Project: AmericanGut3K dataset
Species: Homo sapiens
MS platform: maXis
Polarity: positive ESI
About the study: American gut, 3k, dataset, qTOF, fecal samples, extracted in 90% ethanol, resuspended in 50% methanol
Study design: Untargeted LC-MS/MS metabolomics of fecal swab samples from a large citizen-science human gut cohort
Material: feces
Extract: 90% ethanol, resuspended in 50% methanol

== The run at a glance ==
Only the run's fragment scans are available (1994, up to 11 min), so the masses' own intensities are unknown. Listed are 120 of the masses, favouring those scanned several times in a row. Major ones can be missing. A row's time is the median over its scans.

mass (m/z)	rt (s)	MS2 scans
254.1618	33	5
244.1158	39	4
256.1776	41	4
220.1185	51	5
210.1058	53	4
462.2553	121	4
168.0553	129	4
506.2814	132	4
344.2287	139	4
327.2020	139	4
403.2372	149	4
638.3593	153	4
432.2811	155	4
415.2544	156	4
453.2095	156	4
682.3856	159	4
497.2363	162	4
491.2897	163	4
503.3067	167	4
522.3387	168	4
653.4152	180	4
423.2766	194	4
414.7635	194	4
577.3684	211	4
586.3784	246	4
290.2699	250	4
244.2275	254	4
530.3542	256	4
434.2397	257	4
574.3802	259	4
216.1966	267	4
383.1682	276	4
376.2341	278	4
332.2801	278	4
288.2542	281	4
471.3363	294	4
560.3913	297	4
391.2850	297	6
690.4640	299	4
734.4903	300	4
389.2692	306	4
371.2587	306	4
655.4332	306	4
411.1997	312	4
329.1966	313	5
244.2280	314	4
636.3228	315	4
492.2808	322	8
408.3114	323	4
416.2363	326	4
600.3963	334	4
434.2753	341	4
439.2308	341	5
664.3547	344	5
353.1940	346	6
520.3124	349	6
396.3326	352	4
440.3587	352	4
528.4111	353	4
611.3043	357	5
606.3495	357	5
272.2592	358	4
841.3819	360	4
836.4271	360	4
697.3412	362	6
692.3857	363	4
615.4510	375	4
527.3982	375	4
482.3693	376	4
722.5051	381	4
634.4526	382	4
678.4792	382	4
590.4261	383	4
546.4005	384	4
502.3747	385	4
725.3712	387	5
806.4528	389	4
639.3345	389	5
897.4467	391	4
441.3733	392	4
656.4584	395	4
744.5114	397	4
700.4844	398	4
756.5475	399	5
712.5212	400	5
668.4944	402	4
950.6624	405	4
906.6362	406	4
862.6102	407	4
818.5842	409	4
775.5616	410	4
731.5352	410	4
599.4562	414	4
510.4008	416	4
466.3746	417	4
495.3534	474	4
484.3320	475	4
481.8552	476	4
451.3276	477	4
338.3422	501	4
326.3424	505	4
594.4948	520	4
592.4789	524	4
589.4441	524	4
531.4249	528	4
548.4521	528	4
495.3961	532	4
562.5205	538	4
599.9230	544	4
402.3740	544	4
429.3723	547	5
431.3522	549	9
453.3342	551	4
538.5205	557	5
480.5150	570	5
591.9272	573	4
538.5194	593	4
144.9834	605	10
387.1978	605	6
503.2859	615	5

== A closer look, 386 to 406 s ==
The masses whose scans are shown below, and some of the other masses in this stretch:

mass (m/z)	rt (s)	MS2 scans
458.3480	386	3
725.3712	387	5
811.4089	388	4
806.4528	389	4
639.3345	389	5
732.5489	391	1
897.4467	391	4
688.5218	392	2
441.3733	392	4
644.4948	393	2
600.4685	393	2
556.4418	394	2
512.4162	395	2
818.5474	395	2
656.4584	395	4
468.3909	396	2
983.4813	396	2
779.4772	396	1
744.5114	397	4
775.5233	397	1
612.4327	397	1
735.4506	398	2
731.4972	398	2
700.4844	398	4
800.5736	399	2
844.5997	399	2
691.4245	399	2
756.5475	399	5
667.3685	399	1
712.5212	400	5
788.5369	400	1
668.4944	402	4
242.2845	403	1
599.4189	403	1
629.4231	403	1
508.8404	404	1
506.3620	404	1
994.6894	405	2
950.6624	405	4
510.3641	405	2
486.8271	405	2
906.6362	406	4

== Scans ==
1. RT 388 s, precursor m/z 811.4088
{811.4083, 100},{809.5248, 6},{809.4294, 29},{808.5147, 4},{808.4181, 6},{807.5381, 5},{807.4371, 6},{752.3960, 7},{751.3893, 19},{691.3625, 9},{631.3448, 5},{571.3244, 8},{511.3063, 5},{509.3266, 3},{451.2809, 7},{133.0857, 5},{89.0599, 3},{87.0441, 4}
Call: Ion formula probably C39H64NaO16+. This scan alone may not settle the call.

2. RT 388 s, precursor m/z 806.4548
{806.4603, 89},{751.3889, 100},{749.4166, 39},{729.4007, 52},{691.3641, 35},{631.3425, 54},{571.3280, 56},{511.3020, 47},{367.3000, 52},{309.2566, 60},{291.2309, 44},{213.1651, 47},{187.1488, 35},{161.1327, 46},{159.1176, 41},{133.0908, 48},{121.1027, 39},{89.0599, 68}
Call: Ion formula probably C39H68NO16+. This scan alone may not settle the call.
Fragment ions:
  806.4603: C39H68NO16+ precursor
  749.4166: C36H63NO15+•
  729.4007: C37H61O14+ (loss of C2H7NO2)
  691.3641: C37H55O12+
  571.3280: C26H51O13+
  367.3000: C26H39O+
  309.2566: C23H33+
  291.2309: C19H31O2+
  187.1488: C14H19+
  161.1327: C12H17+
  89.0599: C4H9O2+

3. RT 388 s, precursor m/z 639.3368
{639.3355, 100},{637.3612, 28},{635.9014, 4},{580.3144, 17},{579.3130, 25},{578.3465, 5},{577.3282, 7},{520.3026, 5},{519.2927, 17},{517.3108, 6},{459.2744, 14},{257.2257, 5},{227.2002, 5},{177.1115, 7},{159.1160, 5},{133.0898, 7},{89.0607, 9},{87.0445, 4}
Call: Ion formula probably C31H52NaO12+. This scan alone may not settle the call.

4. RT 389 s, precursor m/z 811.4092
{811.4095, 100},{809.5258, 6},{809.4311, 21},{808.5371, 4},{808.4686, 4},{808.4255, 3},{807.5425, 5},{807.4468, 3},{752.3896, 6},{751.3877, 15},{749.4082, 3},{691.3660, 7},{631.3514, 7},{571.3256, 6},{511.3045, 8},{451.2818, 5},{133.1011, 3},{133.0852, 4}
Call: Ion formula probably C41H63O16+. This scan alone may not settle the call.
Fragment ions:
  811.4095: C41H63O16+ precursor
  751.3877: C39H59O14+ (loss of C2H4O2)
  749.4082: C40H61O13+ (loss of CH2O3)
  691.3660: C37H55O12+
  631.3514: C28H55O15+
  571.3256: C33H47O8+
  511.3045: C31H43O6+
  451.2818: C29H39O4+
Structure candidates for C41H62O16 [M+H]+, most likely first:
  0.08 CCOCC1C2(C)CCC3C(C)(C(OC(C)=O)C(OC(C)=O)C4(C)C3(O)CC(C)C3OC34C(=O)OC)C2C(OC(C)=O)C(OC(C)=O)C1(COC)C(C)OC(C)=O
  0.07 CCOCC1(C(C)OC(C)=O)C(OC(C)=O)C(OC(C)=O)C2C(C)(CCC3C2(C)C(OC(C)=O)C(OC(C)=O)C2(C)C3(O)CC(C)C3OC32C(=O)OC)C1COC
  0.85 other

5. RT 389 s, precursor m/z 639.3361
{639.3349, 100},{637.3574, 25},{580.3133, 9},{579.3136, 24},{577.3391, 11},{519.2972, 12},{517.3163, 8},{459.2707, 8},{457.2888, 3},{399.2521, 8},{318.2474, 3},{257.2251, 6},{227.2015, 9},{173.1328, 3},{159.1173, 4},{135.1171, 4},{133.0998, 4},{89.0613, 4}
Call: Ion formula probably C31H52NaO12+. This scan alone may not settle the call.
Fragment ions:
  639.3349: C31H52NaO12+ precursor
  579.3136: C29H48NaO10+ (loss of C2H4O2)
  519.2972: C29H43O8+
  517.3163: C30H45O7+
  459.2707: C25H40NaO6+
  457.2888: C26H42NaO5+
  399.2521: C23H36NaO4+
  227.2015: C14H27O2+
  173.1328: C13H17+
  159.1173: C12H15+
  135.1171: C10H15+

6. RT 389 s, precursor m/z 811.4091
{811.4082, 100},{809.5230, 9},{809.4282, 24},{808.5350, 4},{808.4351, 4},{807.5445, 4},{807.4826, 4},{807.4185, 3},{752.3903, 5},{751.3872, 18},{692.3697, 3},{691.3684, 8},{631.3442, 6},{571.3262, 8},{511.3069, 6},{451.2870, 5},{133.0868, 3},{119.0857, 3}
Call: Ion formula probably C39H64NaO16+. This scan alone may not settle the call.

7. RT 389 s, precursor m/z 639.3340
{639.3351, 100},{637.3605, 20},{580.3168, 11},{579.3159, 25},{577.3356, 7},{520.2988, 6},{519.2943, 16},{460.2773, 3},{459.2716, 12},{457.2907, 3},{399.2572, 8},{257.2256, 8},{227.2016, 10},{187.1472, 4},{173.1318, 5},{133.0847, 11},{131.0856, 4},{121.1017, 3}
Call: Ion formula probably C31H52NaO12+. This scan alone may not settle the call.
Fragment ions:
  639.3351: C31H52NaO12+ precursor
  577.3356: C30H50NaO9+ (loss of CH2O3)
  459.2716: C25H40NaO6+
  457.2907: C26H42NaO5+
  399.2572: C18H39O9+
  257.2256: C19H29+
  187.1472: C14H19+
  173.1318: C13H17+
  131.0856: C10H11+
  121.1017: C9H13+

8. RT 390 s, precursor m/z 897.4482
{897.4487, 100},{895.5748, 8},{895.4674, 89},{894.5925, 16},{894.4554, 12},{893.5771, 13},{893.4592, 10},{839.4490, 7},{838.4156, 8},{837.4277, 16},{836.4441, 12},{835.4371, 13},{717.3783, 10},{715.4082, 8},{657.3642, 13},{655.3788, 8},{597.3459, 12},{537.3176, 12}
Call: Ion formula probably C43H70NaO18+. This scan alone may not settle the call.

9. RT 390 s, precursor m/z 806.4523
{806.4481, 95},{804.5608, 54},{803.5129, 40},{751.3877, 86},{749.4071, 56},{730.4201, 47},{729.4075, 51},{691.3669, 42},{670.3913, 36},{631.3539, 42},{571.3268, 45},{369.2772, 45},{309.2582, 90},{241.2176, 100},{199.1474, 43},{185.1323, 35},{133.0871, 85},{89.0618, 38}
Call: Ion formula probably C39H68NO16+.

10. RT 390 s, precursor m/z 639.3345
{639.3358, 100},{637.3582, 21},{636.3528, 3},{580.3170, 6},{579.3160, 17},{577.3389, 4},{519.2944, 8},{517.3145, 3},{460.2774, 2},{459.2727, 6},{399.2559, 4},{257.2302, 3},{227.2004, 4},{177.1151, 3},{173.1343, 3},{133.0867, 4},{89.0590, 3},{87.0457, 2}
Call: Ion formula probably C31H52NaO12+. This scan alone may not settle the call.
Fragment ions:
  639.3358: C31H52NaO12+ precursor
  459.2727: C25H40NaO6+
  399.2559: C18H39O9+
  227.2004: C14H27O2+
  89.0590: C4H9O2+

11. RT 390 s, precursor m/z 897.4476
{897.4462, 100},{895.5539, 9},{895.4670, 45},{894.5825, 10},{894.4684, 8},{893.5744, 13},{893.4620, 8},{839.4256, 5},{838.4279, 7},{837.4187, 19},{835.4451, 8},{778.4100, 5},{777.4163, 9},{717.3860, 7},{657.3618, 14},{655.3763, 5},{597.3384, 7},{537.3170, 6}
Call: Ion formula probably C43H70NaO18+. This scan alone may not settle the call.

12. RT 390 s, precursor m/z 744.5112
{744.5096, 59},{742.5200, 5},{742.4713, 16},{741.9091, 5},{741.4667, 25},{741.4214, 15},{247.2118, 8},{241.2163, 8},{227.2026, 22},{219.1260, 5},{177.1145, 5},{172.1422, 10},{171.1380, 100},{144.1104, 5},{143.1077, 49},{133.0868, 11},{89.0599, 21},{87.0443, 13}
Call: Ion formula C36H74NO14+; adduct and structure open. This scan alone may not settle the call.

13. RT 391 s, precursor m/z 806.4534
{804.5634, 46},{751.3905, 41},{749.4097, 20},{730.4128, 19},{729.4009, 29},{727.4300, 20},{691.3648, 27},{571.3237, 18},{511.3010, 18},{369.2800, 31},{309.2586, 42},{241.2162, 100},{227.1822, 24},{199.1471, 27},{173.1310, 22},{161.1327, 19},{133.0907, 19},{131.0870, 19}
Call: Ion formula probably C39H68NO16+. This scan alone may not settle the call.
Fragment ions:
  730.4128: C37H62O14+•
  729.4009: C37H61O14+ (loss of C2H7NO2)
  691.3648: C37H55O12+
  369.2800: C25H37O2+
  309.2586: C23H33+
  241.2162: C15H29O2+
  199.1471: C15H19+
  173.1310: C13H17+
  161.1327: C12H17+

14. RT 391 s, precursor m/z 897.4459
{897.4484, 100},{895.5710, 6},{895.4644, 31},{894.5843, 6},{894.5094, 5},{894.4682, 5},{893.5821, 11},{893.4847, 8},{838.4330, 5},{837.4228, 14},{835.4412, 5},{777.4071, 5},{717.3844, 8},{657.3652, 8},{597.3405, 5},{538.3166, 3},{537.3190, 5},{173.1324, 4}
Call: Ion formula probably C43H70NaO18+. This scan alone may not settle the call.

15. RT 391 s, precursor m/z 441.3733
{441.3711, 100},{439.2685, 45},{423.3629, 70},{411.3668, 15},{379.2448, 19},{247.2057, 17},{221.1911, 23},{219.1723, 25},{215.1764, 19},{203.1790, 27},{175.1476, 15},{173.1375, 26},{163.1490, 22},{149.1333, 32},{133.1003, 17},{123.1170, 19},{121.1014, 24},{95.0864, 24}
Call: Ion formula C30H49O2+; adduct and structure open. This scan alone may not settle the call.

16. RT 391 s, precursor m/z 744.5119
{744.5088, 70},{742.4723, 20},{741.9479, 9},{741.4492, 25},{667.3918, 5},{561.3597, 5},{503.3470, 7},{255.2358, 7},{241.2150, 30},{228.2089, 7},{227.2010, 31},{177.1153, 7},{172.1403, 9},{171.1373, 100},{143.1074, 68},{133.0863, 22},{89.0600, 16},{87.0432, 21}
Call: Ion formula probably C36H74NO14+.
Fragment ions:
  744.5088: C36H74NO14+ precursor
  241.2150: C15H29O2+
  227.2010: C14H27O2+
  171.1373: C10H19O2+
  143.1074: C8H15O2+
  89.0600: C4H9O2+
  87.0432: C4H7O2+
Structure candidates for C36H70O14 [M+NH4]+, most likely first:
  0.45 CCCCCCCC(=O)OCCOCCOCCOCCOCCOCCOCCOCCOCCOCCOCCOC(=O)CCCCC
  0.55 other

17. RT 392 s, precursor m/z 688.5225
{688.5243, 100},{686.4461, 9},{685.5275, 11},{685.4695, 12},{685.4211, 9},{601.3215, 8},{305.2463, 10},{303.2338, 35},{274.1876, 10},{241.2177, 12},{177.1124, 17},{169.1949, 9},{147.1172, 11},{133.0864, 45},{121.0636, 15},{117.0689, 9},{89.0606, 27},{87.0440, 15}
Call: Ion formula probably C34H74NO12+.

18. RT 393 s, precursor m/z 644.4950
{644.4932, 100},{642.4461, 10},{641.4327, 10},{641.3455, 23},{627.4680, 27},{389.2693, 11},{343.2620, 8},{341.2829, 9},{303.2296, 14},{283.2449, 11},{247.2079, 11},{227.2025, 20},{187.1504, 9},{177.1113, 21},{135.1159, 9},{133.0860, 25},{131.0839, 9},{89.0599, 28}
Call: C32H70NO11+; most likely C32H66O11 as [M+NH4]+. No structure assigned.

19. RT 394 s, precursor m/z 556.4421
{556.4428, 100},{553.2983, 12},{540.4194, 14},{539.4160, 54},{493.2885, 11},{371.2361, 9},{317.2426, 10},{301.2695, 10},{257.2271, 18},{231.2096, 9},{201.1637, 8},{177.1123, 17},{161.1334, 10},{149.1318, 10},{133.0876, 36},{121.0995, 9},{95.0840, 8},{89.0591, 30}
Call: Ion formula probably C28H62NO9+.
Fragment ions:
  556.4428: C28H62NO9+ precursor
  539.4160: C28H59O9+ (loss of NH3)
  257.2271: C19H29+
  231.2096: C17H27+
  201.1637: C15H21+
  149.1318: C11H17+
  89.0591: C4H9O2+

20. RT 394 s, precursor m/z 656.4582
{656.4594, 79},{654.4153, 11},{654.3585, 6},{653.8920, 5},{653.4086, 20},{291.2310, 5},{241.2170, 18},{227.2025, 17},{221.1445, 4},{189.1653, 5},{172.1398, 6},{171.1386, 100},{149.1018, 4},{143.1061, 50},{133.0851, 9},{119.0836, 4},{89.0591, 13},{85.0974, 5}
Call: [M+NH4]+ of C32H62O12; a weak lead is CCCCCCCC(=O)OCCOCCOCCOCCOCCOCCOCCOCCOCCOC(=O)CCCCC or something close to it. Likely class: Fatty Acyls. This scan alone may not settle the call.
Fragment ions:
  656.4594: C32H66NO12+ precursor
  291.2310: C19H31O2+
  241.2170: C15H29O2+
  171.1386: C10H19O2+
  143.1061: C8H15O2+
  89.0591: C4H9O2+
Structure candidates for C32H62O12 [M+NH4]+, most likely first:
  0.37 CCCCCCCC(=O)OCCOCCOCCOCCOCCOCCOCCOCCOCCOC(=O)CCCCC
  0.15 CCCCCC(=O)OCCOCCOCCOCCOCCOCCOCCOCCOCCOC(=O)C(CC)CCCC
  0.04 CCCCCCCCCCCC(=O)OCCOCCOCCOCCOCCOCCOCCOCCOCCOC(C)=O
  0.44 other

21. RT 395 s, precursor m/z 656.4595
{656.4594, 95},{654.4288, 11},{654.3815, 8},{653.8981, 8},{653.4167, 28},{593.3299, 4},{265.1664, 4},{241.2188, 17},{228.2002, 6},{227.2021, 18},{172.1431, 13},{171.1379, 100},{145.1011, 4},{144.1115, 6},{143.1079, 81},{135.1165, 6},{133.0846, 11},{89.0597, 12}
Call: Ion formula probably C32H66NO12+. This scan alone may not settle the call.

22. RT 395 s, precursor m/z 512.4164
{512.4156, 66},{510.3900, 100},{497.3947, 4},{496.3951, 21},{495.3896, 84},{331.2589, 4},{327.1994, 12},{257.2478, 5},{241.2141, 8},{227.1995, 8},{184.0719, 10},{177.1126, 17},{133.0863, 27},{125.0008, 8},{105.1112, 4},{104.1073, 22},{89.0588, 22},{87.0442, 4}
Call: Ion formula probably C26H58NO8+. This scan alone may not settle the call.
Fragment ions:
  512.4156: C26H58NO8+ precursor
  495.3896: C26H55O8+ (loss of NH3)
  327.1994: C14H31O8+
  257.2478: C16H33O2+
  241.2141: C15H29O2+
  227.1995: C14H27O2+
  89.0588: C4H9O2+
  87.0442: C4H7O2+

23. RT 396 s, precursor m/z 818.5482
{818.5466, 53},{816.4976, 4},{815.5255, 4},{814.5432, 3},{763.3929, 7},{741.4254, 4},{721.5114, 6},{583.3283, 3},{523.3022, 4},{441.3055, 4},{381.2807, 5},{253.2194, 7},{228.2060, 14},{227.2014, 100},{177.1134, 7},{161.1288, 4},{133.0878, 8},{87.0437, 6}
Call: C39H80NO16+; most likely C39H76O16 as [M+NH4]+. No structure assigned. This scan alone may not settle the call.
Fragment ions:
  818.5466: C39H80NO16+ precursor
  721.5114: C38H73O12+
  441.3055: C21H45O9+
  227.2014: C14H27O2+
  87.0437: C4H7O2+

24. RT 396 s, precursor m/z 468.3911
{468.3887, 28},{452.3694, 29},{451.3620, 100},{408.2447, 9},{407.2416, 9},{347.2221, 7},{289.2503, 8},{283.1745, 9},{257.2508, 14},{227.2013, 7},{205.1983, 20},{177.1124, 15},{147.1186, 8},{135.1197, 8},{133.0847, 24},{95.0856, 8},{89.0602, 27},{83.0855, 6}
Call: C24H54NO7+; most likely C24H50O7 as [M+NH4]+. No structure assigned. This scan alone may not settle the call.
Fragment ions:
  468.3887: C24H54NO7+ precursor
  451.3620: C24H51O7+ (loss of NH3)
  283.1745: C12H27O7+
  227.2013: C14H27O2+
  95.0856: C7H11+
  83.0855: C6H11+
Structure candidates for C24H50O7 [M+NH4]+, most likely first:
  0.27 Hexaethylene glycol monododecyl ether, CCCCCCCCCCCCOCCOCCOCCOCCOCCOCCO
  0.73 other

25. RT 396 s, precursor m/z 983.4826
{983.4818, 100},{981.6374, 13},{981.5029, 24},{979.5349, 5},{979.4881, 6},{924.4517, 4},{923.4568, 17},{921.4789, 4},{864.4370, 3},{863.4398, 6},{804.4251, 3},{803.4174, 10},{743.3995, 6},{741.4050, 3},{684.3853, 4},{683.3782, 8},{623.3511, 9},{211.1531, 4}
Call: Ion formula probably C47H76NaO20+. This scan alone may not settle the call.
Fragment ions:
  983.4818: C47H76NaO20+ precursor
  923.4568: C45H72NaO18+ (loss of C2H4O2)
  921.4789: C46H74NaO17+ (loss of CH2O3)
  864.4370: C41H68O19+•
  804.4251: C41H65NaO14+•
  803.4174: C41H64NaO14+

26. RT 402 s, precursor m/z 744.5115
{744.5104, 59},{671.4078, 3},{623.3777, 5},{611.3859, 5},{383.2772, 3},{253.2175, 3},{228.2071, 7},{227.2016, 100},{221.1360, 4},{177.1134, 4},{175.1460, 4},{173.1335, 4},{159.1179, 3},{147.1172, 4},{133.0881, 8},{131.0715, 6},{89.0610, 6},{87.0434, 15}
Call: Ion formula probably C36H74NO14+. This scan alone may not settle the call.

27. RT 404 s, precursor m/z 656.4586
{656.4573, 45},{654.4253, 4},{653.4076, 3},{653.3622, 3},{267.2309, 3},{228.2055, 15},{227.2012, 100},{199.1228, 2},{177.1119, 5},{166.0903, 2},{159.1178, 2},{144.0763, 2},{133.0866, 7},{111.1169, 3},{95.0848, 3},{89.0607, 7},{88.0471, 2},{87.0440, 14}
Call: [M+NH4]+ of C32H62O12; a weak lead is CCCCCCCCCCCC(=O)OCCOCCOCCOCCOCCOCCOCCOCCOCCOC(C)=O or something close to it. Likely class: Fatty Acyls.
Fragment ions:
  656.4573: C32H66NO12+ precursor
  227.2012: C14H27O2+
  87.0440: C4H7O2+

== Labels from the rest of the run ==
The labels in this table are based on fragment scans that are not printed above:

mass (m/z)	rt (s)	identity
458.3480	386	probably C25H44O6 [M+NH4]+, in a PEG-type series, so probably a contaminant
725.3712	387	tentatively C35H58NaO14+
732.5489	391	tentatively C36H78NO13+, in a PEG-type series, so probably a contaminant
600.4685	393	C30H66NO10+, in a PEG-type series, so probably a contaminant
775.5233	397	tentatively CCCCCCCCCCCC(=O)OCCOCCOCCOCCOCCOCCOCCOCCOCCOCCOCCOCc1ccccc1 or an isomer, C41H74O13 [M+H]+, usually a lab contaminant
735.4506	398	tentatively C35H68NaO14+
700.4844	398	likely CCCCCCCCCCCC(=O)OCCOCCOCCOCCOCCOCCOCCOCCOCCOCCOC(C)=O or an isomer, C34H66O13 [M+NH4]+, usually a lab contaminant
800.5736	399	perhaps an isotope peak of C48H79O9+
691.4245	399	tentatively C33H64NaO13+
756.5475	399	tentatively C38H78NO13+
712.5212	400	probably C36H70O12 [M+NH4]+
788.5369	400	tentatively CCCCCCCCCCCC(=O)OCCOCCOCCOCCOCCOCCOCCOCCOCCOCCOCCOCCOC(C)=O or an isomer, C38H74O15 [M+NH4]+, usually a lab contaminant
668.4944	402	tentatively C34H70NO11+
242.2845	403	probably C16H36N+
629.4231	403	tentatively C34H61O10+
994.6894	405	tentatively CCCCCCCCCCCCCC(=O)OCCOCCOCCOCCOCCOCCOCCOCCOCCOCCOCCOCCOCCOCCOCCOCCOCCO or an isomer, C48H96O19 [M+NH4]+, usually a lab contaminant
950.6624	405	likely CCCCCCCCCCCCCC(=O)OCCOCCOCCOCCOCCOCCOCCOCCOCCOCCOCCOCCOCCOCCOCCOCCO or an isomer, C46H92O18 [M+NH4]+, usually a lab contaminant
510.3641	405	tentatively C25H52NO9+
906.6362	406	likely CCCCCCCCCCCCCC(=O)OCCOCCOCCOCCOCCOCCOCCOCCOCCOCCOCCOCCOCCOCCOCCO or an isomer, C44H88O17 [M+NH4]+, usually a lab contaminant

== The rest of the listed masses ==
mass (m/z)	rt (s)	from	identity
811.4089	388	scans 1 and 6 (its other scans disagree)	tentatively C39H64NaO16+
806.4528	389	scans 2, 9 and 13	tentatively C39H68NO16+
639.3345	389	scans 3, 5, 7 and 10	tentatively C31H52NaO12+
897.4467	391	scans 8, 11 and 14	tentatively C43H70NaO18+
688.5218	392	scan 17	tentatively C34H74NO12+, in a PEG-type series, so probably a contaminant
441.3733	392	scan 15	probably C30H49O2+
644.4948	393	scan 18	probably C32H66O11 [M+NH4]+, in a PEG-type series, so probably a contaminant
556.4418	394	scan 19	tentatively C28H62NO9+, in a PEG-type series, so probably a contaminant
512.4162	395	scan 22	tentatively C26H58NO8+, in a PEG-type series, so probably a contaminant
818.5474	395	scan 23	probably C39H76O16 [M+NH4]+
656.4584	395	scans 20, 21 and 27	tentatively CCCCCCCC(=O)OCCOCCOCCOCCOCCOCCOCCOCCOCCOC(=O)CCCCC or an isomer, C32H62O12 [M+NH4]+, usually a lab contaminant
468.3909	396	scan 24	probably C24H50O7 [M+NH4]+, in a PEG-type series, so probably a contaminant
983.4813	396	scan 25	tentatively C47H76NaO20+
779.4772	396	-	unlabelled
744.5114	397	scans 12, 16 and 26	probably C36H74NO14+
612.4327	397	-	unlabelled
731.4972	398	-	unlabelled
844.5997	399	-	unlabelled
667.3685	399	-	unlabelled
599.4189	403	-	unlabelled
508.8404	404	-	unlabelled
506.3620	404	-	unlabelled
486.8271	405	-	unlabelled